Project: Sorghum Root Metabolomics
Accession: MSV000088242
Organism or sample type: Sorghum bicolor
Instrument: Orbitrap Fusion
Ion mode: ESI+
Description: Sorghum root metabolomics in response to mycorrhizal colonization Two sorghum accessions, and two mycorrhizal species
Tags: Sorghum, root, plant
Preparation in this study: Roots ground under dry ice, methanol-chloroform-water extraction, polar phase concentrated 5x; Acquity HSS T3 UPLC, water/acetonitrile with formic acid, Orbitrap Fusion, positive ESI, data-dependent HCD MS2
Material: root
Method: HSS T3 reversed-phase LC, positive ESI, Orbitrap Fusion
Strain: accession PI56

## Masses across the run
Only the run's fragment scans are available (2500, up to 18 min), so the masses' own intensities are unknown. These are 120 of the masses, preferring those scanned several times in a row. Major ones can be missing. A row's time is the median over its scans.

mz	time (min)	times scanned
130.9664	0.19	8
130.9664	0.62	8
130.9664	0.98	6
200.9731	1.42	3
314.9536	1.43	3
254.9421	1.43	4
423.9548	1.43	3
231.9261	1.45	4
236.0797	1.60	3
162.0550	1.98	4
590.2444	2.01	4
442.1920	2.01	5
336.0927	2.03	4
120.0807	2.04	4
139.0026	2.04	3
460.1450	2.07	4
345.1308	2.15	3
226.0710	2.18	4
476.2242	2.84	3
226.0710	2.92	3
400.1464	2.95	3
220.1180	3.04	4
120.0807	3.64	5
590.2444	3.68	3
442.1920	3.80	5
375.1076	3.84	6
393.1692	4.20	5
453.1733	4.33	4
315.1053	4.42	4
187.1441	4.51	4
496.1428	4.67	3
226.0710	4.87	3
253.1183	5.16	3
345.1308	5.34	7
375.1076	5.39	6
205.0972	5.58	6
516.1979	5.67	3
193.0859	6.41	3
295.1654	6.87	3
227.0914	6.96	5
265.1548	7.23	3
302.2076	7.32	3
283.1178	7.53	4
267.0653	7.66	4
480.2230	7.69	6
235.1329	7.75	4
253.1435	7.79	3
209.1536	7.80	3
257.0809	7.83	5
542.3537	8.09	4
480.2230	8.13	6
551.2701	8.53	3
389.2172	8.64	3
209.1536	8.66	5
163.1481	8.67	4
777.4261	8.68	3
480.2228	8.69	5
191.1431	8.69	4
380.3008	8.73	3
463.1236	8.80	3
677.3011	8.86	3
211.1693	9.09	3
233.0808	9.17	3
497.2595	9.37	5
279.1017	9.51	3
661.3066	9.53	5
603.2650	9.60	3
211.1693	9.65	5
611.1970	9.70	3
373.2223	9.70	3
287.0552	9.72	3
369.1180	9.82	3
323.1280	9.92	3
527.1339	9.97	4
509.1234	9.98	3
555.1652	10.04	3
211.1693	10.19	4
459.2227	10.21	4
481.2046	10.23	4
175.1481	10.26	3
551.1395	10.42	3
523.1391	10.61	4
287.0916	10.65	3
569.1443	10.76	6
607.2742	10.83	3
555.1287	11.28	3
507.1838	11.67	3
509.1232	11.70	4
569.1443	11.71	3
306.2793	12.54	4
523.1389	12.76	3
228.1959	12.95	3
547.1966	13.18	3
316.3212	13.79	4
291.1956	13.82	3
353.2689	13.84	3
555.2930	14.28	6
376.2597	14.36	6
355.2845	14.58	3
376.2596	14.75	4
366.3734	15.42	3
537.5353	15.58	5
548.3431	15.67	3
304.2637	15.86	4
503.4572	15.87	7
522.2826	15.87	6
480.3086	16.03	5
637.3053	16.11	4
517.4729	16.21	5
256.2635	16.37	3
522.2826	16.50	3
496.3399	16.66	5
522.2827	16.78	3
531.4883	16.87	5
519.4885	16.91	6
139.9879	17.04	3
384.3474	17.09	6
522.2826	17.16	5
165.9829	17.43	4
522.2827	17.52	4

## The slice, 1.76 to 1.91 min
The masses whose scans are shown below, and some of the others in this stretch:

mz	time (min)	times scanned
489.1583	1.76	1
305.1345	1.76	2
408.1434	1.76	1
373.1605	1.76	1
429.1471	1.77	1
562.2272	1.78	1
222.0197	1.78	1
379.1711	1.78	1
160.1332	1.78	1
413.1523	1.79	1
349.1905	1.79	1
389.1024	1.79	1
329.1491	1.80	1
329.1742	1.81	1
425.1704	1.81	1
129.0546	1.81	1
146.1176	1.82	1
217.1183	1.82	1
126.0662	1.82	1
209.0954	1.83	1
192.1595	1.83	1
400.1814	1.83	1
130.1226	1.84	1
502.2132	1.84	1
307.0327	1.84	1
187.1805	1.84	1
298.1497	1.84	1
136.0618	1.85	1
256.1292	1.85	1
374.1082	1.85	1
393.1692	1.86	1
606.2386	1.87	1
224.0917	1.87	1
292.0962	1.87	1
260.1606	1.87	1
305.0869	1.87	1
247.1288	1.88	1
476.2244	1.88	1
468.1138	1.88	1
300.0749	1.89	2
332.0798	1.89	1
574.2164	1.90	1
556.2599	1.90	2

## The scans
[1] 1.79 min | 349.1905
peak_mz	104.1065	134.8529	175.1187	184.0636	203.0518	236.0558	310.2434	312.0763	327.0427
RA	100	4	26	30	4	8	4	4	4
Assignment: Low-mass fragments fit 104.1065 C5H14NO+. Possible markers: 104.1065 (choline). Ranked ion formulas (unconfirmed): C14H29N4O4S+ 0.43; C22H25N2O2+ 0.09. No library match.

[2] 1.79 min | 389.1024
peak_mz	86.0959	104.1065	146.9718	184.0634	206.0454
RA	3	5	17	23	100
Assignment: Best ion formula, uncertain: C10H26N2NaO8S2+. Estimated probability 0.79.
Peak formulas, by exact mass:
104.1065 C5H14NO+
184.0634 C5H14NO4S+
206.0454 C5H13NNaO4S+

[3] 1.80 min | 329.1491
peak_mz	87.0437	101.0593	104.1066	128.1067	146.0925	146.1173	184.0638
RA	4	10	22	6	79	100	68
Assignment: Low-mass fragments fit 146.1173 C7H16NO2+, 128.1067 C7H14NO+, 104.1066 C5H14NO+, 101.0593 C5H9O2+. Possible markers: 104.1066 (choline). Formula: undetermined. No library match.

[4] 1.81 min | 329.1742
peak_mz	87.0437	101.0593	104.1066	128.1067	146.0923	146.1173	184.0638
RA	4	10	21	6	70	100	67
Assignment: Low-mass fragments fit 146.1173 C7H16NO2+, 146.0923 C5H12N3O2+, 128.1067 C7H14NO+, 104.1066 C5H14NO+, 101.0593 C5H9O2+. Possible markers: 104.1066 (choline). Formula: undetermined. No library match.

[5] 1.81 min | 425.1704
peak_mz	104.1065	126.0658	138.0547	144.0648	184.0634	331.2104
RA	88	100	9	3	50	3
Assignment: Low-mass fragments fit 138.0547 C7H8NO2+, 126.0658 C5H8N3O+, 104.1065 C5H14NO+. Possible markers: 104.1065 (choline). Ranked ion formulas (unconfirmed): C15H29N4O8S+ 0.20. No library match.

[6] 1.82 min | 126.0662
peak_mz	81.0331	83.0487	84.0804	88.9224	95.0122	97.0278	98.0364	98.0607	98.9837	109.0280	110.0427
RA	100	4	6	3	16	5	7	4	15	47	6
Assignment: Ion C5H8N3O+, likely [M+H]+ of C5H7N3O; structure open.

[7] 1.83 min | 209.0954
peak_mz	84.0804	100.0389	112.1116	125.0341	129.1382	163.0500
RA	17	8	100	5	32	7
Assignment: Best ion formula, uncertain: C7H17N2O3S+. Estimated probability 0.51.
Peak formulas, by exact mass:
84.0804 C5H10N+
100.0389 C4H6NO2+
112.1116 C7H14N+
129.1382 C7H17N2+

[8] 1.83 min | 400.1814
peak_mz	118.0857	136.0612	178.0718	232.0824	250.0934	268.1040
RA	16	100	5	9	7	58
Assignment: Low-mass fragments fit 136.0612 C5H6N5+, 118.0857 C5H12NO2+. Possible markers: 136.0612 (protonated adenine). Formula: undetermined. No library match.

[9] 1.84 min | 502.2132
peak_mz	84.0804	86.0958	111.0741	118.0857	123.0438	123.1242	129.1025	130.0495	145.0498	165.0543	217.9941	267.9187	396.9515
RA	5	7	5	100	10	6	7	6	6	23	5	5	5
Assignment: Ranked ion formulas (unconfirmed): C19H36NO14+ 0.69. Under C19H36NO14+: assigned product ions: 165.0543 C9H9O3+, 145.0498 C6H9O4+, 123.0438 C7H7O2+. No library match.

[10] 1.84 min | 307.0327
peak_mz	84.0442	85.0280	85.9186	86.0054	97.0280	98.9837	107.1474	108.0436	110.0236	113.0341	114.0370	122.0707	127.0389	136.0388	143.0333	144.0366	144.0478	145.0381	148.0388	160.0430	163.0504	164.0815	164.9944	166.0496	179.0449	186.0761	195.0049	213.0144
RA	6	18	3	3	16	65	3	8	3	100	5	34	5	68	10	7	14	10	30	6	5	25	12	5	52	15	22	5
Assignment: Composition C9H12N2O8P+; not identified further. Estimated probability 0.99.
Ranked candidates for C9H11N2O8P [M+H]+:
O=C1CC2OCC3OC(C4OP(=O)(O)OC34)N2C(=O)N1: 11%
O=c1ccn2c(n1)OC1C(OP(=O)(O)O)C(CO)OC12 (in silico): 4%
something else: 85%
Peak formulas, by exact mass:
84.0442 C4H6NO+
85.0280 C4H5O2+
97.0280 C5H5O2+
98.9837 H4O4P+
108.0436 C6H6NO+
113.0341 C4H5N2O2+
127.0389 C6H7O3+
136.0388 C7H6NO2+
143.0333 C6H7O4+
148.0388 C8H6NO2+
163.0504 C8H7N2O2+
164.9944 C4H6O5P+
166.0496 C8H8NO3+
179.0449 C8H7N2O3+
186.0761 C8H12NO4+
195.0049 C5H8O6P+

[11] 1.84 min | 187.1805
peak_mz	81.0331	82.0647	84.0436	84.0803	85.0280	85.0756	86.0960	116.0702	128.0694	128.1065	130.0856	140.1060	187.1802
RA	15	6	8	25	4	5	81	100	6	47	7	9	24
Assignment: Best ion formula, uncertain: C10H23N2O+. Estimated probability 0.71.
Peak formulas, by exact mass:
81.0331 C5H5O+
82.0647 C5H8N+
84.0436 C4H6NO+
84.0803 C5H10N+
85.0756 C4H9N2+
86.0960 C5H12N+
128.1065 C7H14NO+
187.1802 C10H23N2O+ (precursor)

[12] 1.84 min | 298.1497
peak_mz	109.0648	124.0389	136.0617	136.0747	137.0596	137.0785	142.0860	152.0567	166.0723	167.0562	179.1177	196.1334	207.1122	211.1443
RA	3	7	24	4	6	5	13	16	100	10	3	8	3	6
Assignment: Low-mass fragments fit 167.0562 C6H7N4O2+, 166.0723 C6H8N5O+, 136.0617 C5H6N5+. Possible markers: 136.0617 (protonated adenine). Formula: undetermined. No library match.

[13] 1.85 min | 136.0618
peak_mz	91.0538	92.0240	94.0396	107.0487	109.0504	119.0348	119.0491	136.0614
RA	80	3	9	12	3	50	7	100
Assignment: Composition C5H6N5+; not identified further.

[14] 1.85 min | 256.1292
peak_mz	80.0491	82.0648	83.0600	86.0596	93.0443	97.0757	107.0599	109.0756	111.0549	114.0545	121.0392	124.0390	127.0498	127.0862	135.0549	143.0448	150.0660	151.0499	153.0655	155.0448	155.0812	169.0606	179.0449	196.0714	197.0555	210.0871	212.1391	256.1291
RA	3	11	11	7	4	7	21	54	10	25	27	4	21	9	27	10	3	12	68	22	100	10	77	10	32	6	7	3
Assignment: Best ion formula, uncertain: C11H18N3O4+. Estimated probability 0.74.
Peak formulas, by exact mass:
82.0648 C5H8N+
83.0600 C4H7N2+
86.0596 C4H8NO+
97.0757 C5H9N2+
107.0599 C6H7N2+
109.0756 C6H9N2+
111.0549 C5H7N2O+
114.0545 C5H8NO2+
121.0392 C6H5N2O+
127.0498 C5H7N2O2+
127.0862 C6H11N2O+
135.0549 C7H7N2O+
143.0448 C5H7N2O3+
151.0499 C7H7N2O2+
153.0655 C7H9N2O2+
155.0448 C6H7N2O3+
155.0812 C7H11N2O2+
169.0606 C7H9N2O3+
179.0449 C8H7N2O3+
196.0714 C8H10N3O3+
197.0555 C8H9N2O4+
210.0871 C9H12N3O3+
212.1391 C10H18N3O2+
256.1291 C11H18N3O4+ (precursor)

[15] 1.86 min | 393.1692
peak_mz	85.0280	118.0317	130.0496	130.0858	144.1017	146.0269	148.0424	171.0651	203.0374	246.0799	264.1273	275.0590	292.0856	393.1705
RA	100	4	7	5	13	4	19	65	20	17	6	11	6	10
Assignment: Ion C16H29N2O7S+, likely [M+H]+ of C16H28N2O7S; structure open. Estimated probability 0.85. Class: Carboxylic acids and derivatives.
Ranked candidates for C16H28N2O7S [M+H]+:
CC(=O)NC(CSC(C)CC(=O)OC(CC(=O)[O-])C[N+](C)(C)C)C(=O)O (in silico): 15%
CC(=O)NC(CSCC(C)C(=O)OC(CC(=O)[O-])C[N+](C)(C)C)C(=O)O (in silico): 4%
something else: 81%
Peak formulas, by exact mass:
85.0280 C4H5O2+
130.0496 C5H8NO3+
130.0858 C6H12NO2+
144.1017 C7H14NO2+
146.0269 C5H8NO2S+
148.0424 C5H10NO2S+
171.0651 C8H11O4+
203.0374 C8H11O4S+
393.1705 C16H29N2O7S+ (precursor)

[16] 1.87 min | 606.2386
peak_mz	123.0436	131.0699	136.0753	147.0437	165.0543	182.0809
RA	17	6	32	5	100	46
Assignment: Best ion formula, uncertain: C26H40NO15+. Estimated probability 0.79.
Peak formulas, by exact mass:
123.0436 C7H7O2+
131.0699 C6H11O3+
136.0753 C8H10NO+
147.0437 C9H7O2+
165.0543 C9H9O3+
182.0809 C9H12NO3+

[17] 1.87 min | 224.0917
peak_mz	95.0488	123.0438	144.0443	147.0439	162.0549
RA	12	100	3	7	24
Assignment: Ion C11H14NO4+, likely [M+H]+ of C11H13NO4; structure open. Estimated probability 0.96.
Peak formulas, by exact mass:
95.0488 C6H7O+
123.0438 C7H7O2+
147.0439 C9H7O2+
162.0549 C9H8NO2+

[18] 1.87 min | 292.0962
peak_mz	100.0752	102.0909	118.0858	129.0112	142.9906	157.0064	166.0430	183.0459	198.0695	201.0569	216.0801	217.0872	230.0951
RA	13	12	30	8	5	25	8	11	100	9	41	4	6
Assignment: Best ion formula, uncertain: C10H18N3O5S+. Estimated probability 0.57.
Ranked candidates for C10H17N3O5S [M+H]+:
COS(=O)c1ncc(C(O)C(C(=O)[O-])[N+](C)(C)C)[nH]1 (in silico): 12%
something else: 88%
Peak formulas, by exact mass:
100.0752 C5H10NO+
102.0909 C5H12NO+
118.0858 C5H12NO2+
129.0112 C4H5N2OS+
142.9906 C4H3N2O2S+
157.0064 C5H5N2O2S+
166.0430 C7H8N3S+
198.0695 C8H12N3OS+
201.0569 C9H13O3S+
216.0801 C8H14N3O2S+
230.0951 C9H16N3O2S+

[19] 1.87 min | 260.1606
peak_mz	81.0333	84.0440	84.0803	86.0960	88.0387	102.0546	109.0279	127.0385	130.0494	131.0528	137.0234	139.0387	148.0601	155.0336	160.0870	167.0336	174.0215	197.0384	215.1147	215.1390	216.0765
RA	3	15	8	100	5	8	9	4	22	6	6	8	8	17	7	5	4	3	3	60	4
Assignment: Ion C11H22N3O4+, likely [M+H]+ of C11H21N3O4; structure open. Estimated probability 0.94. Class: Carboxylic acids and derivatives.
Peak formulas, by exact mass:
84.0440 C4H6NO+
84.0803 C5H10N+
86.0960 C5H12N+
88.0387 C3H6NO2+
102.0546 C4H8NO2+
109.0279 C6H5O2+
127.0385 C6H7O3+
130.0494 C5H8NO3+
137.0234 C7H5O3+
139.0387 C7H7O3+
148.0601 C5H10NO4+
160.0870 C9H10N3+
215.1390 C10H19N2O3+

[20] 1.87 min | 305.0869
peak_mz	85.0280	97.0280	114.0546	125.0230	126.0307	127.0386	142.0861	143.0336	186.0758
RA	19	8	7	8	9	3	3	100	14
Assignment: Ion C12H17O9+, likely [M+H]+ of C12H16O9; structure open. Estimated probability 0.97.
Ranked candidates for C12H16O9 [M+H]+:
O=c1cc(COC2OC(CO)C(O)C(O)C2O)occ1O: 45%
O=c1cc(CO)occ1OC1OC(CO)C(O)C(O)C1O: 4%
something else: 51%
Peak formulas, by exact mass:
85.0280 C4H5O2+
97.0280 C5H5O2+
125.0230 C6H5O3+
143.0336 C6H7O4+

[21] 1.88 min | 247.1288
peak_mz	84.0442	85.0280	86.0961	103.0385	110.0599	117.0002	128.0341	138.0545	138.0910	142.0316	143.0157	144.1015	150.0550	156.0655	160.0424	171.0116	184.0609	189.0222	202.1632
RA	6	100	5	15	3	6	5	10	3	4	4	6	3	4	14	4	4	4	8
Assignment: Composition C10H19N2O5+; not identified further. Estimated probability 0.94.
Peak formulas, by exact mass:
84.0442 C4H6NO+
85.0280 C4H5O2+
86.0961 C5H12N+
103.0385 C4H7O3+
128.0341 C5H6NO3+
138.0545 C7H8NO2+
144.1015 C7H14NO2+
156.0655 C7H10NO3+

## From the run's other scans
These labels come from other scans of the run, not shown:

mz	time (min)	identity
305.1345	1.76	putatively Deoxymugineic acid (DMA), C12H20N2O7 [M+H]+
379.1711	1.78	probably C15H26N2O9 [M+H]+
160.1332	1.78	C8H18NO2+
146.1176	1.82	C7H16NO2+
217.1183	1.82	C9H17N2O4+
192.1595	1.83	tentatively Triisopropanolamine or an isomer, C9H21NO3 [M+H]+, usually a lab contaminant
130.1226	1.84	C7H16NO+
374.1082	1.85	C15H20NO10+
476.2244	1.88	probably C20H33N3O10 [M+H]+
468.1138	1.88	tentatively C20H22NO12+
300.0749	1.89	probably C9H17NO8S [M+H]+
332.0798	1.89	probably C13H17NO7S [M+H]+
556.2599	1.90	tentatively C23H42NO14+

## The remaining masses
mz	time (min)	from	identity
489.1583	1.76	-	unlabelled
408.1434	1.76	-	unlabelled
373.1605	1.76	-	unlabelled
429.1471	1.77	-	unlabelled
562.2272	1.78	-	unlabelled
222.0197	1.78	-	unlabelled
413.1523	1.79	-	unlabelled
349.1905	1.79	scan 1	unlabelled
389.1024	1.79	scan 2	tentatively C10H26N2NaO8S2+
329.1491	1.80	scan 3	unlabelled
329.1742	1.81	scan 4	unlabelled
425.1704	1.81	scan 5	unlabelled
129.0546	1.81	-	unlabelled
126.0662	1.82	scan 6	probably C5H7N3O [M+H]+
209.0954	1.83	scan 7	tentatively C7H17N2O3S+
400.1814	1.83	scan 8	unlabelled
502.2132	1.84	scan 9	unlabelled
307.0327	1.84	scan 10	C9H12N2O8P+
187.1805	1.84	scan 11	tentatively C10H23N2O+
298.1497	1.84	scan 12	unlabelled
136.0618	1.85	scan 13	probably C5H6N5+
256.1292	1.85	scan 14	tentatively C11H18N3O4+
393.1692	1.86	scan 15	probably C16H28N2O7S [M+H]+
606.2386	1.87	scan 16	tentatively C26H40NO15+
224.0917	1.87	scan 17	probably C11H13NO4 [M+H]+
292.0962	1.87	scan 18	tentatively C10H18N3O5S+
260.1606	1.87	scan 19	probably C11H21N3O4 [M+H]+
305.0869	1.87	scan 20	probably C12H16O9 [M+H]+
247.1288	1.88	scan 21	C10H19N2O5+
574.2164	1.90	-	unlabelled